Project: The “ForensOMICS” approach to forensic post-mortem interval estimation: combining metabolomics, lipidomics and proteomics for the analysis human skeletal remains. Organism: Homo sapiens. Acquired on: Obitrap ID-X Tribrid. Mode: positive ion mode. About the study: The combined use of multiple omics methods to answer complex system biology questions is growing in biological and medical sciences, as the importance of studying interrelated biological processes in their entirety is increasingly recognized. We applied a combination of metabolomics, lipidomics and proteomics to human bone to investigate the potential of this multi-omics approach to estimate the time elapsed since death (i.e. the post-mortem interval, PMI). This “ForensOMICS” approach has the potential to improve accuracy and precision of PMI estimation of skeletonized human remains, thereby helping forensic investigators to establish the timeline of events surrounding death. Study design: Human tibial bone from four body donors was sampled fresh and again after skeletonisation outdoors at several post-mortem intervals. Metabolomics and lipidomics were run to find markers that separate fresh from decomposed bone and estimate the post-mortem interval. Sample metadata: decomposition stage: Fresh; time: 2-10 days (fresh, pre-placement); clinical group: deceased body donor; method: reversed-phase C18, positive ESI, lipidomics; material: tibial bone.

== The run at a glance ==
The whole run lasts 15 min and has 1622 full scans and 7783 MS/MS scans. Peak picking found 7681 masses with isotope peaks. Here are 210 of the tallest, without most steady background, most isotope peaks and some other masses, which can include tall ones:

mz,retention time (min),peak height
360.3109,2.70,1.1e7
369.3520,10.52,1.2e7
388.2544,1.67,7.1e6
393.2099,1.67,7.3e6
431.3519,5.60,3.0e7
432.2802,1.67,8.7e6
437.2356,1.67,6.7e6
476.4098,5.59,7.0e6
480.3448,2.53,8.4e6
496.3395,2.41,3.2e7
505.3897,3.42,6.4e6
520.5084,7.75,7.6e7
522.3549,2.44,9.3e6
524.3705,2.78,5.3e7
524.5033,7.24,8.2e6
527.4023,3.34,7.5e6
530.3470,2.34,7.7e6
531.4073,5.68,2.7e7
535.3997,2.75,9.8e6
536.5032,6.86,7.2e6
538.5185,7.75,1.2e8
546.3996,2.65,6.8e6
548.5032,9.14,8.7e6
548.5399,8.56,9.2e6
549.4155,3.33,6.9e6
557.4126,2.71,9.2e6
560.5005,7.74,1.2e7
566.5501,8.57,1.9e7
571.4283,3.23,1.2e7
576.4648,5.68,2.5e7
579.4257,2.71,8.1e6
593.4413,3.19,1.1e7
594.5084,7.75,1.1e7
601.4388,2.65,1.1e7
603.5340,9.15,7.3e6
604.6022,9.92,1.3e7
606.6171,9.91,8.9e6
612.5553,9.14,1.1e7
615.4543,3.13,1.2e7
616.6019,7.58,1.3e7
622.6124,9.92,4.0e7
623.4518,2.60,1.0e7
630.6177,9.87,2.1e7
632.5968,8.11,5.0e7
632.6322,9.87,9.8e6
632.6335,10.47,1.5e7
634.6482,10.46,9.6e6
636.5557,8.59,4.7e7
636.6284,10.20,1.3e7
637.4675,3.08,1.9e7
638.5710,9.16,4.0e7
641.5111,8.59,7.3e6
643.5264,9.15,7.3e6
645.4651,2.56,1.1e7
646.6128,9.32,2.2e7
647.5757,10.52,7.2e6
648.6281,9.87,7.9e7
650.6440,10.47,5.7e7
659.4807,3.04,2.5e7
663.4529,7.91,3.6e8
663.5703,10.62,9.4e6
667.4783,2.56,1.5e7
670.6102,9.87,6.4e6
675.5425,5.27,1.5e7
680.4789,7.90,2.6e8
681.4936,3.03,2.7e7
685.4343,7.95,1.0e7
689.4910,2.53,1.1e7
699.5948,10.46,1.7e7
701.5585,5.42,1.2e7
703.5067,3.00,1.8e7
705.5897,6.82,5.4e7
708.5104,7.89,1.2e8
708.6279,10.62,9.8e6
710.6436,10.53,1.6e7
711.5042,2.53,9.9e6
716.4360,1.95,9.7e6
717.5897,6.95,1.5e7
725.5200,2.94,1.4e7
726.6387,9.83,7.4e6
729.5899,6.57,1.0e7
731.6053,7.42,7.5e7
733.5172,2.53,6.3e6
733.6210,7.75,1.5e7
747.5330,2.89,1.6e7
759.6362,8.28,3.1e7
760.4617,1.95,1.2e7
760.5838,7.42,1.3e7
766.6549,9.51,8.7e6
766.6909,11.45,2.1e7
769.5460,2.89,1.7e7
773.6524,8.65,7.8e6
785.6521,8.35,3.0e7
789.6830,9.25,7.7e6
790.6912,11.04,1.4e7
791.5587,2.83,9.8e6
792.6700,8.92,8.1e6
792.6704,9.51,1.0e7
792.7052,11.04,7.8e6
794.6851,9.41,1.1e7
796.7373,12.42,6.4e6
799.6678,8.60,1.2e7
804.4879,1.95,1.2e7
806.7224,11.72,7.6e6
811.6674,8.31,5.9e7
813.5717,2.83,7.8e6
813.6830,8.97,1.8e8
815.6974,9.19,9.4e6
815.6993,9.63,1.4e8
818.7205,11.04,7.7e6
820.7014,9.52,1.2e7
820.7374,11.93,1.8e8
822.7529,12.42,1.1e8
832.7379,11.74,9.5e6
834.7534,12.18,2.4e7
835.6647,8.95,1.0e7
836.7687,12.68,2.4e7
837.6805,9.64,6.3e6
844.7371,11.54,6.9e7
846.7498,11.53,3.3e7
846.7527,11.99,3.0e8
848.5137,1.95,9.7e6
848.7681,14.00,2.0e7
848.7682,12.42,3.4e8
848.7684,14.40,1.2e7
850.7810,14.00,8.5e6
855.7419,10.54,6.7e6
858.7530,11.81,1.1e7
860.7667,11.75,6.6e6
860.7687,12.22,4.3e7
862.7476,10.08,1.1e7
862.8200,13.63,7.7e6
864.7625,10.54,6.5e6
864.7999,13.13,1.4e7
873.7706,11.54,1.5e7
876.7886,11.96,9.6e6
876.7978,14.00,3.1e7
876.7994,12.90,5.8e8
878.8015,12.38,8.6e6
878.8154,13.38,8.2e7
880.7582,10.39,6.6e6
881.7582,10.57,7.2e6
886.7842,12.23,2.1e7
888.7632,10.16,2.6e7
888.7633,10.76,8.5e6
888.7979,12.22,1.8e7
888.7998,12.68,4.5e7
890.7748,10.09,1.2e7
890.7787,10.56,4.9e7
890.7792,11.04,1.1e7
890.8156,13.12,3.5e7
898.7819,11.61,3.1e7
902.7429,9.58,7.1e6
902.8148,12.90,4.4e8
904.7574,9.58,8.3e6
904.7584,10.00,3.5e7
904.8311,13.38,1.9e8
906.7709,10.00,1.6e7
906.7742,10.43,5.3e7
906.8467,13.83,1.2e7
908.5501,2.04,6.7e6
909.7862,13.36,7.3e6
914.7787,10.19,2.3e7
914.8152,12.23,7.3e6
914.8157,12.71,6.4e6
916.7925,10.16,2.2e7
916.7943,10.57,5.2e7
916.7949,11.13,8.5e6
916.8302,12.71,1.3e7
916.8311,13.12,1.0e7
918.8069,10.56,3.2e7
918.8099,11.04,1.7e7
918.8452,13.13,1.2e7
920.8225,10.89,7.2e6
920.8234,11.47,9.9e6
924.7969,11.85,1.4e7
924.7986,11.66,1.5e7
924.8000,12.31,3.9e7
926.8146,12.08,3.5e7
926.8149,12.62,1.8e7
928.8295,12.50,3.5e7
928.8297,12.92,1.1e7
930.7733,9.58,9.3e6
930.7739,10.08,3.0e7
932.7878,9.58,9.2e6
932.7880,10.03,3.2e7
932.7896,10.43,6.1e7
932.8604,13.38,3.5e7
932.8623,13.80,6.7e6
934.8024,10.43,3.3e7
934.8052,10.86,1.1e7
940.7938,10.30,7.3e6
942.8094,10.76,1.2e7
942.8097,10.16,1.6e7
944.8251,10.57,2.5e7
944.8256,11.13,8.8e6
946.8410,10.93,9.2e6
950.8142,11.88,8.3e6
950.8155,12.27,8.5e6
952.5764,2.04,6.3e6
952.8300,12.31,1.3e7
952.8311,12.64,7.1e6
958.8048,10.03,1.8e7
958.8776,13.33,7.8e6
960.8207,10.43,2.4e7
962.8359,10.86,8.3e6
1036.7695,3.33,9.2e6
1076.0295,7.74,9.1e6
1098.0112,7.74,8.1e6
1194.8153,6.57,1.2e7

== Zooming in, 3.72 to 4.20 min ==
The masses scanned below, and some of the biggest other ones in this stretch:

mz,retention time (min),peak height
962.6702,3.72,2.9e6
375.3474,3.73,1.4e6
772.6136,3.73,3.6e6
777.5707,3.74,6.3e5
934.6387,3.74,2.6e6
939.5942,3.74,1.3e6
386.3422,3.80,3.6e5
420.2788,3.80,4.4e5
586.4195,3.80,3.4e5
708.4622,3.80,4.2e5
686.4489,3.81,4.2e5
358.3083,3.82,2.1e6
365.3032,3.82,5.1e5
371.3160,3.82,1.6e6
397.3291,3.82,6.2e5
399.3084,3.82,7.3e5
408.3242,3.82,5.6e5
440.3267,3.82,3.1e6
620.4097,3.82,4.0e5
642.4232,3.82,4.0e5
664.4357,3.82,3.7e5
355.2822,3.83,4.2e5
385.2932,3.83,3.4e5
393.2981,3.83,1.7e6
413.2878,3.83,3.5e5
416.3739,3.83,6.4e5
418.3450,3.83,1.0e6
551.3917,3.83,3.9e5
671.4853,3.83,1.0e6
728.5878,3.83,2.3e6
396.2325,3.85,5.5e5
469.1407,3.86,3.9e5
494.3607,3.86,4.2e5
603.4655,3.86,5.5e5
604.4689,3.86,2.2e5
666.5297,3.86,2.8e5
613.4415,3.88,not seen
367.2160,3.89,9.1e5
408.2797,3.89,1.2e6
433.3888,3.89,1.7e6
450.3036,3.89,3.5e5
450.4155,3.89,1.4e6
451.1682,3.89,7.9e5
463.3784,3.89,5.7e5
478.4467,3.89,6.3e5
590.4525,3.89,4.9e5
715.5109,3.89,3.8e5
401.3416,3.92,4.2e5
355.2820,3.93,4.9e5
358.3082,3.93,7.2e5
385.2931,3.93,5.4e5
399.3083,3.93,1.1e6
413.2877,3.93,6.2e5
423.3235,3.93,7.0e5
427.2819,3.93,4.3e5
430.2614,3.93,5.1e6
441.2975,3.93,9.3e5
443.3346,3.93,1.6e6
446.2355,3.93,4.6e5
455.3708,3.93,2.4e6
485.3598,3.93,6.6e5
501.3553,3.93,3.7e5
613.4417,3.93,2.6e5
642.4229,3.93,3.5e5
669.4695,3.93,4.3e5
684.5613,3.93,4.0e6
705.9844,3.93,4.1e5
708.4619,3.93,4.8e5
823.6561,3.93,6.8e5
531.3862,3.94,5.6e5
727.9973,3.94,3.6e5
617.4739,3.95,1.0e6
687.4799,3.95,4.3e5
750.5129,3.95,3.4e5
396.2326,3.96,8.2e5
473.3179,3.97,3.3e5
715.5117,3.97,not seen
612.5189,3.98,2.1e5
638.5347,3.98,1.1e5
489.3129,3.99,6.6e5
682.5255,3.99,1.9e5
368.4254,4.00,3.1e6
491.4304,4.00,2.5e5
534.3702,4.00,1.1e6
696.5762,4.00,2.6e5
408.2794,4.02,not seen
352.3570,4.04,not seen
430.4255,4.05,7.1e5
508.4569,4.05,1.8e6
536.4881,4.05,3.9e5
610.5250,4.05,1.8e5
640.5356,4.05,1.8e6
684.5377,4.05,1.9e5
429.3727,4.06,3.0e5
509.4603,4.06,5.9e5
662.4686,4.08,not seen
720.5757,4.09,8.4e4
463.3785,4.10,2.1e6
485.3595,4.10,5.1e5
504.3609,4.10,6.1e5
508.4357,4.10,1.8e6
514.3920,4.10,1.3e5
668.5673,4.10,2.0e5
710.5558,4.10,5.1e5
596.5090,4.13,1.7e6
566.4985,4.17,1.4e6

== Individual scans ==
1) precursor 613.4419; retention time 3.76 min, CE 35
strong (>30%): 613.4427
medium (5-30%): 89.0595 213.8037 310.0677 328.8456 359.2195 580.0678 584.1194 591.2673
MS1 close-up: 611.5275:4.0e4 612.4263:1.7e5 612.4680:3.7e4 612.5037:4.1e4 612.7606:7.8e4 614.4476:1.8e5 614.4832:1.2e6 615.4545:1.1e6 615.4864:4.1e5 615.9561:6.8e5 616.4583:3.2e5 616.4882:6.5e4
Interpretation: Tentative composition C36H62NaO6+. A better scan would help confirm this.

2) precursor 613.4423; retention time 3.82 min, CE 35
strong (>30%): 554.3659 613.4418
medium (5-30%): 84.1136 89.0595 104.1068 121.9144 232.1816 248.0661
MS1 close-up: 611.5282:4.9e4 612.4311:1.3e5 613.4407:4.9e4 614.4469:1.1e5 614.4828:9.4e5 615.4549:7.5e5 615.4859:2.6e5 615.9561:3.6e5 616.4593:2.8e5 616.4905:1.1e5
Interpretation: Fragments with one fitting formula: 104.1068 C5H14NO+, 89.0595 C4H9O2+. Often a marker: 104.1068 (choline), 89.0595 (polyethylene glycol unit); isomers are possible.

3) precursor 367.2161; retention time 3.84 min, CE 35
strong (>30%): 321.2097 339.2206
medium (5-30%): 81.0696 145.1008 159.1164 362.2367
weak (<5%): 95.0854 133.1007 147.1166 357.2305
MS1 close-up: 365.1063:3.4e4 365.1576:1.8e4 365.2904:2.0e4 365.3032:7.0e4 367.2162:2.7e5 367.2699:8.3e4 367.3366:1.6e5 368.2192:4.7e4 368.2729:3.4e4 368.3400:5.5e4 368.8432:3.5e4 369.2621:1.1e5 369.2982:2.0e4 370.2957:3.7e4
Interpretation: Mass differences fit CO to 339.2206, CH2O2 to 321.2097. Formula candidates: C18H31N4O2S+, score 0.57. Top candidate: [M+H]+ of C18H30N4O2S. If C18H31N4O2S+: fragments: 339.2206 C17H31N4OS+, 321.2097 C17H29N4S+.

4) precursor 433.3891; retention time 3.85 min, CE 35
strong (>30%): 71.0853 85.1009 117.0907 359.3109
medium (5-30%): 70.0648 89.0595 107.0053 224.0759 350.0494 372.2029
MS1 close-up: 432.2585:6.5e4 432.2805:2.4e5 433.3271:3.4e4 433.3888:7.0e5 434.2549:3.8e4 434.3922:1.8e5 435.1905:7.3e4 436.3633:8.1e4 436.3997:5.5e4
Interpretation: Fragments with one fitting formula: 117.0907 C6H13O2+, 89.0595 C4H9O2+, 85.1009 C6H13+, 71.0853 C5H11+, 70.0648 C4H8N+. Often a marker: 70.0648 (proline immonium); isomers are possible.

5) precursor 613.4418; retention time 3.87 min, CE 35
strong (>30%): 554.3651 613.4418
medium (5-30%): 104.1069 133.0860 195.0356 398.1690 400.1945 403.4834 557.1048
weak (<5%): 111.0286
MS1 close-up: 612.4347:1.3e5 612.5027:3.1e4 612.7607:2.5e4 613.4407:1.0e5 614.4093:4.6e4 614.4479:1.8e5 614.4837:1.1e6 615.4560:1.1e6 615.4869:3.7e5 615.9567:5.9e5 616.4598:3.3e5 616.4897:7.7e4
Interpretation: Fragments with one fitting formula: 104.1069 C5H14NO+. Often a marker: 104.1069 (choline); isomers are possible.

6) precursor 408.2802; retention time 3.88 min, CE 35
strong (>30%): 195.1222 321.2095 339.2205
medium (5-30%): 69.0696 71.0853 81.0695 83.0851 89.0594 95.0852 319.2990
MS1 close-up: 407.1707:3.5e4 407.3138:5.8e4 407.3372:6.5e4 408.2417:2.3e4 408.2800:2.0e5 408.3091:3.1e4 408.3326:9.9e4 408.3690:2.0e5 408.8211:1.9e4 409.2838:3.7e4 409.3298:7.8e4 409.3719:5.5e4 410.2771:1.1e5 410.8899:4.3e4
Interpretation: Fragments with one fitting formula: 95.0852 C7H11+, 89.0594 C4H9O2+, 83.0851 C6H11+, 71.0853 C5H11+, 69.0696 C5H9+. Often a marker: 89.0594 (polyethylene glycol unit); isomers are possible. The spectrum may be mixed.

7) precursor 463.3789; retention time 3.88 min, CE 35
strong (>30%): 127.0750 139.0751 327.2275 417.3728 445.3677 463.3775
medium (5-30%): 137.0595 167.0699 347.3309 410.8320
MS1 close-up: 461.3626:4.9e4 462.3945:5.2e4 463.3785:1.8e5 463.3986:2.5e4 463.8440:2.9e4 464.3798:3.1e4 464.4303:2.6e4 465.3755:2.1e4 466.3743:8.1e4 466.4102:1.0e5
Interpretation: Mass differences fit H2O to 445.3677, CH2O2 to 417.3728. Tentative composition C29H51O4+. A better scan would help confirm this.
Candidates for C29H50O4 [M+H]+, with the chance of each: Alpha-Tocospiro A, CC(=O)C1(O)C(C)=C(C)C(=O)C12CCC(C)(CCCC(C)CCCC(C)CCCC(C)C)O2 (0.11) | other (0.89)

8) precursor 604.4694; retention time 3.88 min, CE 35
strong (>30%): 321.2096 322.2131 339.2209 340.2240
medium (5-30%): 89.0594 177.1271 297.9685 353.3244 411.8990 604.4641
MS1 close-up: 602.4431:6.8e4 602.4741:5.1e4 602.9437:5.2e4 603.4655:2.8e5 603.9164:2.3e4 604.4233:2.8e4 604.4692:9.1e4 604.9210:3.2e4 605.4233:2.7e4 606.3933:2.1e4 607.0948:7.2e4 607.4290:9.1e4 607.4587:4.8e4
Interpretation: Fragments with one fitting formula: 89.0594 C4H9O2+.

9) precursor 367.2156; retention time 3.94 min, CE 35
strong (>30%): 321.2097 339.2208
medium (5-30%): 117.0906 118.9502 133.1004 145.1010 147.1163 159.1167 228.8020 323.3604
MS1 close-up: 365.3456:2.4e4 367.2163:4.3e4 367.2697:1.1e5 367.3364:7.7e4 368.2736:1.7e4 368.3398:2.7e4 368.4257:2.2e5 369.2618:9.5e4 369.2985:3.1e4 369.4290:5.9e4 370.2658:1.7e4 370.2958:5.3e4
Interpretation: Mass differences fit CO to 339.2208, CH2O2 to 321.2097. Formula candidates: C18H31N4O2S+, score 0.77. Top candidate: [M+H]+ of C18H30N4O2S. If C18H31N4O2S+: assigned ions: 339.2208 C17H31N4OS+, 321.2097 C17H29N4S+, 159.1167 C12H15+, 145.1010 C11H13+. The spectrum may be mixed.

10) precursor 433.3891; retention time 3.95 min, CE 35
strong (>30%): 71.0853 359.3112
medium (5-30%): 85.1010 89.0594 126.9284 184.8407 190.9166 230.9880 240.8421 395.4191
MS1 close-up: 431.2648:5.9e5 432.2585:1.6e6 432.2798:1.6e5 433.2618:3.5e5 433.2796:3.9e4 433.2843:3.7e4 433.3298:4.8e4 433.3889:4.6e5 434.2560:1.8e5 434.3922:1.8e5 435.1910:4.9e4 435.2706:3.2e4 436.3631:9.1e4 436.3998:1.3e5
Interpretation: Tentative composition C25H53O5+. A better scan would help confirm this. The spectrum may be mixed.

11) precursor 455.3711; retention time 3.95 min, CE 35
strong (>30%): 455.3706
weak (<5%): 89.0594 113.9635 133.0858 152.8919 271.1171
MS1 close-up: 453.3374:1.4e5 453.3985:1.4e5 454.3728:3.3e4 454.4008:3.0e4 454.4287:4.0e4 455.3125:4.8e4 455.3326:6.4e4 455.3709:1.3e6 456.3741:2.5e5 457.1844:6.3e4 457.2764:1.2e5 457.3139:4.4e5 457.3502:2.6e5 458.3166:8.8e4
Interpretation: Tentative composition C25H52NaO5+. Another ion of the same compound would help confirm this.

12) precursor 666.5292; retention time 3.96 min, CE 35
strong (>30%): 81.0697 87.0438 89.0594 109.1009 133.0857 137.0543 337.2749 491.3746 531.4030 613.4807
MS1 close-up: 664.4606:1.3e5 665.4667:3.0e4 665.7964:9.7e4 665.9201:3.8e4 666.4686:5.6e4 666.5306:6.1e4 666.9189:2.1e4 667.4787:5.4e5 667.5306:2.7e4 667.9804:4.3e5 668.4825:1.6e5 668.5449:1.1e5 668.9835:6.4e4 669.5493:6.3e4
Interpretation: Tentative composition C39H72NO7+. A better scan would help confirm this. The spectrum may be mixed.
Candidates for C39H68O7 [M+NH4]+, with the chance of each: Uvaricin, CCCCCCCCCCC(OC(C)=O)C1CCC(C2CCC(C(O)CCCCCCCCCCCCC3=CC(C)OC3=O)O2)O1 (0.20) | other (0.80)

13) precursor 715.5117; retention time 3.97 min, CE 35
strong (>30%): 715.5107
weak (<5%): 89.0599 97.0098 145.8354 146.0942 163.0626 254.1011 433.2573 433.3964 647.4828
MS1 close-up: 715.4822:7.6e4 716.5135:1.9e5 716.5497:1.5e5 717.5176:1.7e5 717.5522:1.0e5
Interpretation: Tentative composition C41H72NaO8+. Another ion of the same compound would help confirm this.

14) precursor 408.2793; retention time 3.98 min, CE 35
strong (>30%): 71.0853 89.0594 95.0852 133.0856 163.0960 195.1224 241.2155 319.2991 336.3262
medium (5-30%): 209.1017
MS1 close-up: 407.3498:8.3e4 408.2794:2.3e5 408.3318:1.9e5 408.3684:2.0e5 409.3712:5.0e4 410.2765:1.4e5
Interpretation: Fragments with one fitting formula: 163.0960 C7H15O4+, 95.0852 C7H11+, 89.0594 C4H9O2+, 71.0853 C5H11+. Often a marker: 89.0594 (polyethylene glycol unit); isomers are possible. The spectrum may be mixed.

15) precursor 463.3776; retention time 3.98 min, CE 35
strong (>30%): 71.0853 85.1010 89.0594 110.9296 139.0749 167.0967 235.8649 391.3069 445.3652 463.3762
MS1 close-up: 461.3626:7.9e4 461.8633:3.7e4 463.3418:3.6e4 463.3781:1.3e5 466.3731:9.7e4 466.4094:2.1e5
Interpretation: Mass differences fit H2O to 445.3652. Tentative composition C29H51O4+.

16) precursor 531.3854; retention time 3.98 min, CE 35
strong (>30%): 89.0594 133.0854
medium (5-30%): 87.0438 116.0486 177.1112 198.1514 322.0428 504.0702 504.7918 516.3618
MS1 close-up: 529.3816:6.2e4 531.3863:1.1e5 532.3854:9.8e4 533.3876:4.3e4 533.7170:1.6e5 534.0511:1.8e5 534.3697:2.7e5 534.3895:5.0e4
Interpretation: Fragments with one fitting formula: 116.0486 C8H6N+, 89.0594 C4H9O2+, 87.0438 C4H7O2+. Often a marker: 89.0594 (polyethylene glycol unit); isomers are possible.

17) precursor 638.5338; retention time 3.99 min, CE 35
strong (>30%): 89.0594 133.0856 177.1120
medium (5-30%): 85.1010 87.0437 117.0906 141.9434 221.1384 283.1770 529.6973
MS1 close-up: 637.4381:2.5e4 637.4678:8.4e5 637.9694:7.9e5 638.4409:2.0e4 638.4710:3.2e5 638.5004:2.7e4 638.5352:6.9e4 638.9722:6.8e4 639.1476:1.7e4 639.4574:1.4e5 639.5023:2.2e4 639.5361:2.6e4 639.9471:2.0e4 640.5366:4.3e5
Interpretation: Peaks explained: 87.0437 C4H7O2+, 85.1010 C6H13+. Tentative composition C38H72NO6+. The spectrum may be mixed.

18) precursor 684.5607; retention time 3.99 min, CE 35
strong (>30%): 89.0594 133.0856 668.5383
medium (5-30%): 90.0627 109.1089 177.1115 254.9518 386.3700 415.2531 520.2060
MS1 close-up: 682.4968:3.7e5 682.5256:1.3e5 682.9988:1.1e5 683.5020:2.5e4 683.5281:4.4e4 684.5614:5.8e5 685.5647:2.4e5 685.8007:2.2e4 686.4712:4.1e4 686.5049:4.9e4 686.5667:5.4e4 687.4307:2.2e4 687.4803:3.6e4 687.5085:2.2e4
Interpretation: Tentatively CCCCCCCCCCCCCCCCCCOCCOCCOCCOCCOCCOCCOCCOCCOCCO or a related isomer (C36H74O10, [M+NH4]+).

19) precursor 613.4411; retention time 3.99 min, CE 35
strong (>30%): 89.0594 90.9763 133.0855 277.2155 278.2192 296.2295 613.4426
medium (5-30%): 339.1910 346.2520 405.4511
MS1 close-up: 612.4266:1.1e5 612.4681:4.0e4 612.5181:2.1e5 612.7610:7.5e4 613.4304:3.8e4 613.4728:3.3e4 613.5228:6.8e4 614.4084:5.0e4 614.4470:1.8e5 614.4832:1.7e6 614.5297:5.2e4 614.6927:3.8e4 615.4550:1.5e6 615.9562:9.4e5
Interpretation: Tentative composition C36H62NaO6+. A better scan would help confirm this.

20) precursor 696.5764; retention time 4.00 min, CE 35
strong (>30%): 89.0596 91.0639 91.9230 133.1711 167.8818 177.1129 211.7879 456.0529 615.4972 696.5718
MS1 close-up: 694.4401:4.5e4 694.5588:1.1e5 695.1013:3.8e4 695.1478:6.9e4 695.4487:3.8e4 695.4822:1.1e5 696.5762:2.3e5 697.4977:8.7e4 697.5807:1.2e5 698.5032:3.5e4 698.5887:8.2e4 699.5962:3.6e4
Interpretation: Tentative composition C41H78NO7+. A better scan would help confirm this.

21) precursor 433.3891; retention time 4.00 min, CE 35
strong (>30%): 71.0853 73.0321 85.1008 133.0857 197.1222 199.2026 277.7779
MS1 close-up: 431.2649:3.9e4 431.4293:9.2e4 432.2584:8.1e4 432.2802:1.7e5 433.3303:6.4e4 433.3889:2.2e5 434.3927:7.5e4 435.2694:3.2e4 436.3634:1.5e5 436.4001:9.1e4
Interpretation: Tentative composition C25H53O5+. A better scan would help confirm this.
Candidates for C25H52O5 [M+H]+, with the chance of each: 2-[2-[2-(2-heptadecoxyethoxy)ethoxy]ethoxy]ethanol, CCCCCCCCCCCCCCCCCOCCOCCOCCOCCO (0.11) | 1-[2-[2-[2-(2-pentoxyethoxy)ethoxy]ethoxy]ethoxy]dodecane, CCCCCCCCCCCCOCCOCCOCCOCCOCCCCC (0.04) | other (0.85)

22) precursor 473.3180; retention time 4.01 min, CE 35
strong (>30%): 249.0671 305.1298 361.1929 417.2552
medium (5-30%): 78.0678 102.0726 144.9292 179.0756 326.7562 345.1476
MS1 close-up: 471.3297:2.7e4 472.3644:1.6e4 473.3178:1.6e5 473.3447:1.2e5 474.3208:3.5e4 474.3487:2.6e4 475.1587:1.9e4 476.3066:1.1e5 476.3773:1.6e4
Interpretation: Mass differences fit C4H8 to 417.2552. Assigned product ions: 361.1929 C21H30O3P+, 305.1298 C17H22O3P+. C29H46O3P+; most likely C29H45O3P as [M+H]+. No structure assigned. Class: Benzene and substituted derivatives.
Candidates for C29H45O3P [M+H]+, with the chance of each: CC(C)(C)c1ccc(OP(C)(=O)Oc2ccc(C(C)(C)C)cc2C(C)(C)C)c(C(C)(C)C)c1 (0.25) | bis(2,4-ditert-butylphenyl) methyl phosphite, COP(Oc1ccc(C(C)(C)C)cc1C(C)(C)C)Oc1ccc(C(C)(C)C)cc1C(C)(C)C (0.14) | Cc1cc(C(C)(C)C)c(OP(O)Oc2ccc(C(C)(C)C)cc2C(C)(C)C)c(C(C)(C)C)c1 (0.11) | other (0.50)

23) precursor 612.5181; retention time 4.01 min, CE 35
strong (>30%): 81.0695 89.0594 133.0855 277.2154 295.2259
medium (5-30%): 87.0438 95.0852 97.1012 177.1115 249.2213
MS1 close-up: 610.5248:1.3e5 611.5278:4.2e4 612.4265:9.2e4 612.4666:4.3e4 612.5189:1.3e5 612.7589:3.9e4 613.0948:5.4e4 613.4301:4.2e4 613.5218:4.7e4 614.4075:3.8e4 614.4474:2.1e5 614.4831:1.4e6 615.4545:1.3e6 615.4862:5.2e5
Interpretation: C36H70NO6+; most likely C36H66O6 as [M+NH4]+. No structure assigned. A better scan would help confirm this. The spectrum may be mixed.

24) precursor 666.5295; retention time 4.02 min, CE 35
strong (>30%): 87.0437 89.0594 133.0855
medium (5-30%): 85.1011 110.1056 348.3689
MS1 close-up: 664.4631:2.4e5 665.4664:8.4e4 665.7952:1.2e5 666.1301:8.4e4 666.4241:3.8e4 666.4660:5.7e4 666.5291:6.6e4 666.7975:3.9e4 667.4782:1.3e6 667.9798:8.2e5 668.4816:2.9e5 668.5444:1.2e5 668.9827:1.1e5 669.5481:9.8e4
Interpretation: Tentative composition C39H72NO7+. The spectrum may be mixed.

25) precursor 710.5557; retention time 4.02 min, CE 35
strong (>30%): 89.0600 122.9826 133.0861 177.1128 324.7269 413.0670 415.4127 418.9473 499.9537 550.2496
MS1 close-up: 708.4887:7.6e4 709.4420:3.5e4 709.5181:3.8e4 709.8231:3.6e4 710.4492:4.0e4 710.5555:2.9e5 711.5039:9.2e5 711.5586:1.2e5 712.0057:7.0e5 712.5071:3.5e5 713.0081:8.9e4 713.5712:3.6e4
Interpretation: Tentative composition C41H76NO8+. Some main peaks are unassigned, so the spectrum may be mixed.

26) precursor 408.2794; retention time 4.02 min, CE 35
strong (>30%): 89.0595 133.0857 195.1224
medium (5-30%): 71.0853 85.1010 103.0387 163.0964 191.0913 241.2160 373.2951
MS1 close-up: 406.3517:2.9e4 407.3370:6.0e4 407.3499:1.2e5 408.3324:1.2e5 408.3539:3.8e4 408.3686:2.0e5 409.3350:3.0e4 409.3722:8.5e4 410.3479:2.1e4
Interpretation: Fragments with one fitting formula: 103.0387 C4H7O3+, 89.0595 C4H9O2+, 85.1010 C6H13+, 71.0853 C5H11+. Often a marker: 89.0595 (polyethylene glycol unit); isomers are possible.

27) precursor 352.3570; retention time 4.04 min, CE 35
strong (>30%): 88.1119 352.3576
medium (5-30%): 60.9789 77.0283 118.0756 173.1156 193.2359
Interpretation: Tentative composition C23H46NO+.

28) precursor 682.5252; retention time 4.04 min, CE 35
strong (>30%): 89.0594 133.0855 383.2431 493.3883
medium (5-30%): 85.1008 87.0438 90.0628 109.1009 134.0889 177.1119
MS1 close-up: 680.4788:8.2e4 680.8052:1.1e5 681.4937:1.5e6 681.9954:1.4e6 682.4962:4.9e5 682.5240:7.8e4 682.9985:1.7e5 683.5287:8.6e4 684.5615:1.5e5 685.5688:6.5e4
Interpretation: Fragments with one fitting formula: 109.1009 C8H13+, 89.0594 C4H9O2+, 87.0438 C4H7O2+, 85.1008 C6H13+. Often a marker: 89.0594 (polyethylene glycol unit); isomers are possible. The spectrum may be mixed.

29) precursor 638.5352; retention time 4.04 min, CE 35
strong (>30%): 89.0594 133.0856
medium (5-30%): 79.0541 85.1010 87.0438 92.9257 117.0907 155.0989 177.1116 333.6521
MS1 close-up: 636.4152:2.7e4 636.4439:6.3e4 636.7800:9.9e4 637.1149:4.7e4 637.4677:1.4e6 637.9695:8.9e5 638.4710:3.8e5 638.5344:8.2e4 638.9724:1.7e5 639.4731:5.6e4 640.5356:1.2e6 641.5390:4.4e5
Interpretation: Fragment formulas: 117.0907 C6H13O2+, 87.0438 C4H7O2+. Tentative composition C38H72NO6+. The spectrum may be mixed.

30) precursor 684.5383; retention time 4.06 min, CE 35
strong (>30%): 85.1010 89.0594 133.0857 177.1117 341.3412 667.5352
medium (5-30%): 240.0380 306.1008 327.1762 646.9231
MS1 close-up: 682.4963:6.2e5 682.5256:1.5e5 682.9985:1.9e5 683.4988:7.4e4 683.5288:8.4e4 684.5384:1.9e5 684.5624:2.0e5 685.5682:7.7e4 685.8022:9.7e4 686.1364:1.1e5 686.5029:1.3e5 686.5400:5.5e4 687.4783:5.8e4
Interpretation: Tentative composition C39H74NO8+. A better scan would help confirm this. The spectrum may be mixed.

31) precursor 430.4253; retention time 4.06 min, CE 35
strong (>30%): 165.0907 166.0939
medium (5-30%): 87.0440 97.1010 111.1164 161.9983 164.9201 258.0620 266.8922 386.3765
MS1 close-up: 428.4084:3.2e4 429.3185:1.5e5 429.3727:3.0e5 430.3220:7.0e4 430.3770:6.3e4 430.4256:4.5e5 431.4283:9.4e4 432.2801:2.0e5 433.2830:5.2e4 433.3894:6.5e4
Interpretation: Fragments with one fitting formula: 111.1164 C8H15+, 97.1010 C7H13+, 87.0440 C4H7O2+.

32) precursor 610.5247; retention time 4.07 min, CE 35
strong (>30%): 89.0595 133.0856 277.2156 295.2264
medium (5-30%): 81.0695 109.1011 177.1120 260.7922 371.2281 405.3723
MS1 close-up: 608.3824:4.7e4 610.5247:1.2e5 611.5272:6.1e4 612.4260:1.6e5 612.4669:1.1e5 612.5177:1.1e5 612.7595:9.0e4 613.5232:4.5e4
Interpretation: Fragments with one fitting formula: 109.1011 C8H13+, 89.0595 C4H9O2+, 81.0695 C6H9+. Often a marker: 89.0595 (polyethylene glycol unit); isomers are possible.

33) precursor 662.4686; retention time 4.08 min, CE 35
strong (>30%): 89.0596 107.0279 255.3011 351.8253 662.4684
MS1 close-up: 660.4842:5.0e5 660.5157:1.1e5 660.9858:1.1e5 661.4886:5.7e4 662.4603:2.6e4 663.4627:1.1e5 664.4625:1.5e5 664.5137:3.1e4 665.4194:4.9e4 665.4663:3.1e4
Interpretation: Tentative composition C31H68NO13+. A better scan would help confirm this.

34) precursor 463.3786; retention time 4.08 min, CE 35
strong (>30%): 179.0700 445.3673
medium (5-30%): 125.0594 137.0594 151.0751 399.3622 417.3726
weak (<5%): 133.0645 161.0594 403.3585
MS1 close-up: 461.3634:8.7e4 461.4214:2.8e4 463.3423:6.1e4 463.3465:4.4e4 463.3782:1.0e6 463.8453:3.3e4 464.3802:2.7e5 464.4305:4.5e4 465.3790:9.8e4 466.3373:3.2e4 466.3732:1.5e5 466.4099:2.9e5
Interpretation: Mass differences fit H2O to 445.3673, CH2O2 to 417.3726. Assigned product ions: 445.3673 C29H49O3+, 417.3726 C28H49O2+, 179.0700 C10H11O3+, 137.0594 C8H9O2+. Tentative composition C29H51O4+.
Candidates for C29H50O4 [M+H]+, with the chance of each: Alpha-Tocospiro A, CC(=O)C1(O)C(C)=C(C)C(=O)C12CCC(C)(CCCC(C)CCCC(C)CCCC(C)C)O2 (0.16) | CC(=O)C12OC(C)(CCCC(C)CCCC(C)CCCC(C)C)CCC1(O)C(=O)C(C)=C2C (0.12) | CC1=C(CCC(C)(O)CCCC(C)CCCC(C)CCCC(C)C)C(=O)C2(C)OC2(C)C1=O (0.05) | 6-henicosyl-2,4-dihydroxy-3-methylbenzoic acid, CCCCCCCCCCCCCCCCCCCCCc1cc(O)c(C)c(O)c1C(=O)O (0.05) | other (0.62)

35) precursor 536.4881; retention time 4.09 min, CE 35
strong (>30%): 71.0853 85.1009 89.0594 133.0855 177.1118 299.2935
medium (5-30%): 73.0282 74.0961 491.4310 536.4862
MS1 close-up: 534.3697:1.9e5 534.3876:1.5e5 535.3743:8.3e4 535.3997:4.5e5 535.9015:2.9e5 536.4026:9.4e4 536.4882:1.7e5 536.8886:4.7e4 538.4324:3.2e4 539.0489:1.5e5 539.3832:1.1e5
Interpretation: Ion formula C30H66NO6+; adduct and structure open.

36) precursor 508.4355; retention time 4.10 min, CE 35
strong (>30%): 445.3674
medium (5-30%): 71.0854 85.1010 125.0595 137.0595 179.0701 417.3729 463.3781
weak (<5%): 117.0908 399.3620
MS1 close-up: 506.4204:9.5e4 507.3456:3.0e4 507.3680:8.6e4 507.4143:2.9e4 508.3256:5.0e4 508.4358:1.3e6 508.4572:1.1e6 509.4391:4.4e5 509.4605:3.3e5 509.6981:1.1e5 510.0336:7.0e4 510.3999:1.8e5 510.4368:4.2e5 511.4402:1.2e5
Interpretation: Fragment formulas: 445.3674 C29H49O3+, 179.0701 C10H11O3+, 137.0595 C8H9O2+. Tentative composition C31H58NO4+.

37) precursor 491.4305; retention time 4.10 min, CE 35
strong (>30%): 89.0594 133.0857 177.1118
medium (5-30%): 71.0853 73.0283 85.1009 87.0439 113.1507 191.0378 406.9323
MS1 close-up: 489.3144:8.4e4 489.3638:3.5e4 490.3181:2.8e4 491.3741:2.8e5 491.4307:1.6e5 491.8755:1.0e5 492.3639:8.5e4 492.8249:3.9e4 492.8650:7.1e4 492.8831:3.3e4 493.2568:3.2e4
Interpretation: Tentative composition C28H59O6+. A better scan would help confirm this. The spectrum may be mixed.
Candidates for C28H58O6 [M+H]+, with the chance of each: 2-[2-[2-[2-(2-octadecoxyethoxy)ethoxy]ethoxy]ethoxy]ethanol, CCCCCCCCCCCCCCCCCCOCCOCCOCCOCCOCCO (0.20) | CCCCCCCCCCCCCCCCCCOCC(COCCOCCOCCO)OC (0.04) | other (0.76)

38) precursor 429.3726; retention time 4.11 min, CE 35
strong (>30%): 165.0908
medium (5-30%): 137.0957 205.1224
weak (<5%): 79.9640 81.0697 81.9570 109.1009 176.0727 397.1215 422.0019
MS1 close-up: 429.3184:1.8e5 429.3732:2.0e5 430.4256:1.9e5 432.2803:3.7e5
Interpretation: Ion formula C29H49O2+; adduct and structure open.

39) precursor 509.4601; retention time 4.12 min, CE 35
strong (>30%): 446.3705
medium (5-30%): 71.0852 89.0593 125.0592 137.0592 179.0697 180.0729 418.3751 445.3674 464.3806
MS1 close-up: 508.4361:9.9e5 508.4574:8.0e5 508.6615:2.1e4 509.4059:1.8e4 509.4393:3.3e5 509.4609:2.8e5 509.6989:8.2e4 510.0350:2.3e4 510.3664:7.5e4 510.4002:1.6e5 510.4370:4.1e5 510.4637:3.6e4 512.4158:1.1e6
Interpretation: Fragments with one fitting formula: 125.0592 C7H9O2+, 89.0593 C4H9O2+, 71.0852 C5H11+. The spectrum may be mixed.

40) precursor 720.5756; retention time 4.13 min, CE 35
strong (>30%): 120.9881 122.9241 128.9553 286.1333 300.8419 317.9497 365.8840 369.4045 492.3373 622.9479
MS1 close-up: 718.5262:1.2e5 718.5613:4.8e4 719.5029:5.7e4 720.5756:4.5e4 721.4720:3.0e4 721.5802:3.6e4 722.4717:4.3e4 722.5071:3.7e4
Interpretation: Tentative composition C43H78NO7+. A better scan would help confirm this. Some main peaks are unassigned, so the spectrum may be mixed.

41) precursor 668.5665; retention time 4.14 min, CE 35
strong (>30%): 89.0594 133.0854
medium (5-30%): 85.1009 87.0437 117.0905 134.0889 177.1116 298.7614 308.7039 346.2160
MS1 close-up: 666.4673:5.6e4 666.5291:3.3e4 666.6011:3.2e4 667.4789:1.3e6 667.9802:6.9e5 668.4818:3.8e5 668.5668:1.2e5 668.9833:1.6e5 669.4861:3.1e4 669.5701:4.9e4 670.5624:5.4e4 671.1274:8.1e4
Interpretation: Fragments: 117.0905 C6H13O2+, 87.0437 C4H7O2+, 85.1009 C6H13+. C36H78NO9+; most likely C36H74O9 as [M+NH4]+. No structure assigned. The spectrum may be mixed.
Candidates for C36H74O9 [M+NH4]+, with the chance of each: CCCCCCCCCCOCCOCCOCCOCCOCCOCCOCCOCCOCCCCCCCCCC (0.26) | CCCCCCCCCCCCCCCCCCCCOCCOCCOCCOCCOCCOCCOCCOCCO (in silico) (0.07) | other (0.67)

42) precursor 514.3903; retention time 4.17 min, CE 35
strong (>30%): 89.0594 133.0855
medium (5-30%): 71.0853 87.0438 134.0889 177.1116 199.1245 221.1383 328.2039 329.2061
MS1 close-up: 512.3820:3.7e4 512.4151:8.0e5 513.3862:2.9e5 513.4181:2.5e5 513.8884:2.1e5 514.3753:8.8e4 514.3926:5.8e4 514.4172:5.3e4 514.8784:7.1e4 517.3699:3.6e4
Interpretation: Fragments with one fitting formula: 89.0594 C4H9O2+, 87.0438 C4H7O2+, 71.0853 C5H11+. Often a marker: 89.0594 (polyethylene glycol unit); isomers are possible. The spectrum may be mixed.

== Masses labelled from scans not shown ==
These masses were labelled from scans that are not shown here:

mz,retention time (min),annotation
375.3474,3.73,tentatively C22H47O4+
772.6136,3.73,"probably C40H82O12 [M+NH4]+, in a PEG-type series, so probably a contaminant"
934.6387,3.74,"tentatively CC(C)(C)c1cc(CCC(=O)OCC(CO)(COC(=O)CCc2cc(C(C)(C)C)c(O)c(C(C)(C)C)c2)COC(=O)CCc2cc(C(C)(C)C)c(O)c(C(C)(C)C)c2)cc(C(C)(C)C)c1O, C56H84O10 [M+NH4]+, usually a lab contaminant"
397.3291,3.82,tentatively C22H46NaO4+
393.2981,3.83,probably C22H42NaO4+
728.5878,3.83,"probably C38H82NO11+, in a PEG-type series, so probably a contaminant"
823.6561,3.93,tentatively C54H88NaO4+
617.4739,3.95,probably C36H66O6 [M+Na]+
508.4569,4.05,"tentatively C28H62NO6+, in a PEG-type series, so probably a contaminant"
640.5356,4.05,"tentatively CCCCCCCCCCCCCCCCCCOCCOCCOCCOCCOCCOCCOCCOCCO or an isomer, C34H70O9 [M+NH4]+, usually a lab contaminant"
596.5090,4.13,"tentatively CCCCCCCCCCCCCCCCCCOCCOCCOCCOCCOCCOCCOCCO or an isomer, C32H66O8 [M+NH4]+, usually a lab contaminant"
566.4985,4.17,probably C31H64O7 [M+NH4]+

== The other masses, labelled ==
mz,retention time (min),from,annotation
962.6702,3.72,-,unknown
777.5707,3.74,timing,"probably [M+Na]+ of the molecule that gives 772.6136 (C40H82O12), in a PEG-type series, so probably a contaminant"
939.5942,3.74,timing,"probably [M+Na]+ of the molecule that gives 934.6387 (C56H84O10), usually a lab contaminant"
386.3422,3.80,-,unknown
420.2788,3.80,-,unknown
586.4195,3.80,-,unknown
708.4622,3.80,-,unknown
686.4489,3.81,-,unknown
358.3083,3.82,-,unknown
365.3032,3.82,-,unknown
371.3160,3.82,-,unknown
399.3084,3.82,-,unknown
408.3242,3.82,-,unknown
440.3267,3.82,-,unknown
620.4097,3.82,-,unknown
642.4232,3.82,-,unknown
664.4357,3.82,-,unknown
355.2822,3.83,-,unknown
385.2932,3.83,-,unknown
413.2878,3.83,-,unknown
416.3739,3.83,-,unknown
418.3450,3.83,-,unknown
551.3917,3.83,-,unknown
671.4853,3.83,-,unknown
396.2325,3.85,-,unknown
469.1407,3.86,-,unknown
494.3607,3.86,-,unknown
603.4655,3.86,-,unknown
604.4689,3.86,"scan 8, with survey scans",probably an isotope peak of 603.4655
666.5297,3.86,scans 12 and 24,tentatively C39H72NO7+ (the spectrum may be mixed)
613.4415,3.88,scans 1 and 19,"tentatively C36H62NaO6+ (not in the survey scan, so doubtful)"
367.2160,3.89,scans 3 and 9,unknown
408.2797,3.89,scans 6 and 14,unknown
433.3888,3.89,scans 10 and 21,tentatively C25H53O5+ (the spectrum may be mixed)
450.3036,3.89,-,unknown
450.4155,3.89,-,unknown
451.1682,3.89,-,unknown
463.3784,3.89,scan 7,tentatively C29H51O4+
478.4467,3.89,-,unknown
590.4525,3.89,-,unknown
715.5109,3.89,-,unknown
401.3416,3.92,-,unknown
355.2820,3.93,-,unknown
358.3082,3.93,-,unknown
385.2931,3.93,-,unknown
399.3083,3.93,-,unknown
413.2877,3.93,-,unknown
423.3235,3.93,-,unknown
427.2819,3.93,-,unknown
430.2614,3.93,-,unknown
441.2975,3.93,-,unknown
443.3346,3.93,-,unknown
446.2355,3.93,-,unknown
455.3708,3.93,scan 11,tentatively C25H52NaO5+
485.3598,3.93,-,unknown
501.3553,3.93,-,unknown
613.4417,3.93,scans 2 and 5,unknown
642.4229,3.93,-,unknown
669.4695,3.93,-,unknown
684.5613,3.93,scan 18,"tentatively CCCCCCCCCCCCCCCCCCOCCOCCOCCOCCOCCOCCOCCOCCOCCO or an isomer, C36H74O10 [M+NH4]+, usually a lab contaminant"
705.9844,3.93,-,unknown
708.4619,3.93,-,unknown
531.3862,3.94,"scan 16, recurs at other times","unknown (perhaps background, or a peak's tail)"
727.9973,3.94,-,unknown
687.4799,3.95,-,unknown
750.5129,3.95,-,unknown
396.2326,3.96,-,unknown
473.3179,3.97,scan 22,probably C29H45O3P [M+H]+
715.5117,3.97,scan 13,"tentatively C41H72NaO8+ (not in the survey scan, so doubtful)"
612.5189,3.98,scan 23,probably C36H66O6 [M+NH4]+ (the spectrum may be mixed)
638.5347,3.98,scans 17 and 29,tentatively C38H72NO6+ (the spectrum may be mixed)
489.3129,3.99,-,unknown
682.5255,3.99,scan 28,unknown
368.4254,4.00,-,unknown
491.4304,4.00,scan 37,tentatively C28H59O6+ (the spectrum may be mixed)
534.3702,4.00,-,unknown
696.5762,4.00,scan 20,tentatively C41H78NO7+
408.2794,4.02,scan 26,unknown
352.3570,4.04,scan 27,"tentatively C23H46NO+ (not in the survey scan, so doubtful)"
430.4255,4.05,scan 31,unknown
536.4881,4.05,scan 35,C30H66NO6+
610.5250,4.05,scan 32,unknown
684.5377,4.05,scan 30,tentatively C39H74NO8+ (the spectrum may be mixed)
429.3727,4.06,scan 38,C29H49O2+
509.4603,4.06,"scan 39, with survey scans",probably an isotope peak of 508.4569
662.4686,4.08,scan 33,"tentatively C31H68NO13+ (not in the survey scan, so doubtful)"
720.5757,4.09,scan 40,tentatively C43H78NO7+ (the spectrum may be mixed)
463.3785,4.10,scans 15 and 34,tentatively C29H51O4+
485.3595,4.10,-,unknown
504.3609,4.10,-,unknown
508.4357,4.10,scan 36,tentatively C31H58NO4+
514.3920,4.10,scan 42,unknown
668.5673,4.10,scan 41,probably C36H74O9 [M+NH4]+ (the spectrum may be mixed)
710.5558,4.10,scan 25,tentatively C41H76NO8+ (the spectrum may be mixed)

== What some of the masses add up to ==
- At 3.73 min, 2 masses probably come from one molecule, C40H82O12, in a PEG-type series, so probably a contaminant: 772.6136 [M+NH4]+ and 777.5707 [M+Na]+.
- At 3.74 min, 2 masses probably come from one molecule, tentatively CC(C)(C)c1cc(CCC(=O)OCC(CO)(COC(=O)CCc2cc(C(C)(C)C)c(O)c(C(C)(C)C)c2)COC(=O)CCc2cc(C(C)(C)C)c(O)c(C(C)(C)C)c2)cc(C(C)(C)C)c1O (C56H84O10), usually a lab contaminant: 934.6387 [M+NH4]+ and 939.5942 [M+Na]+.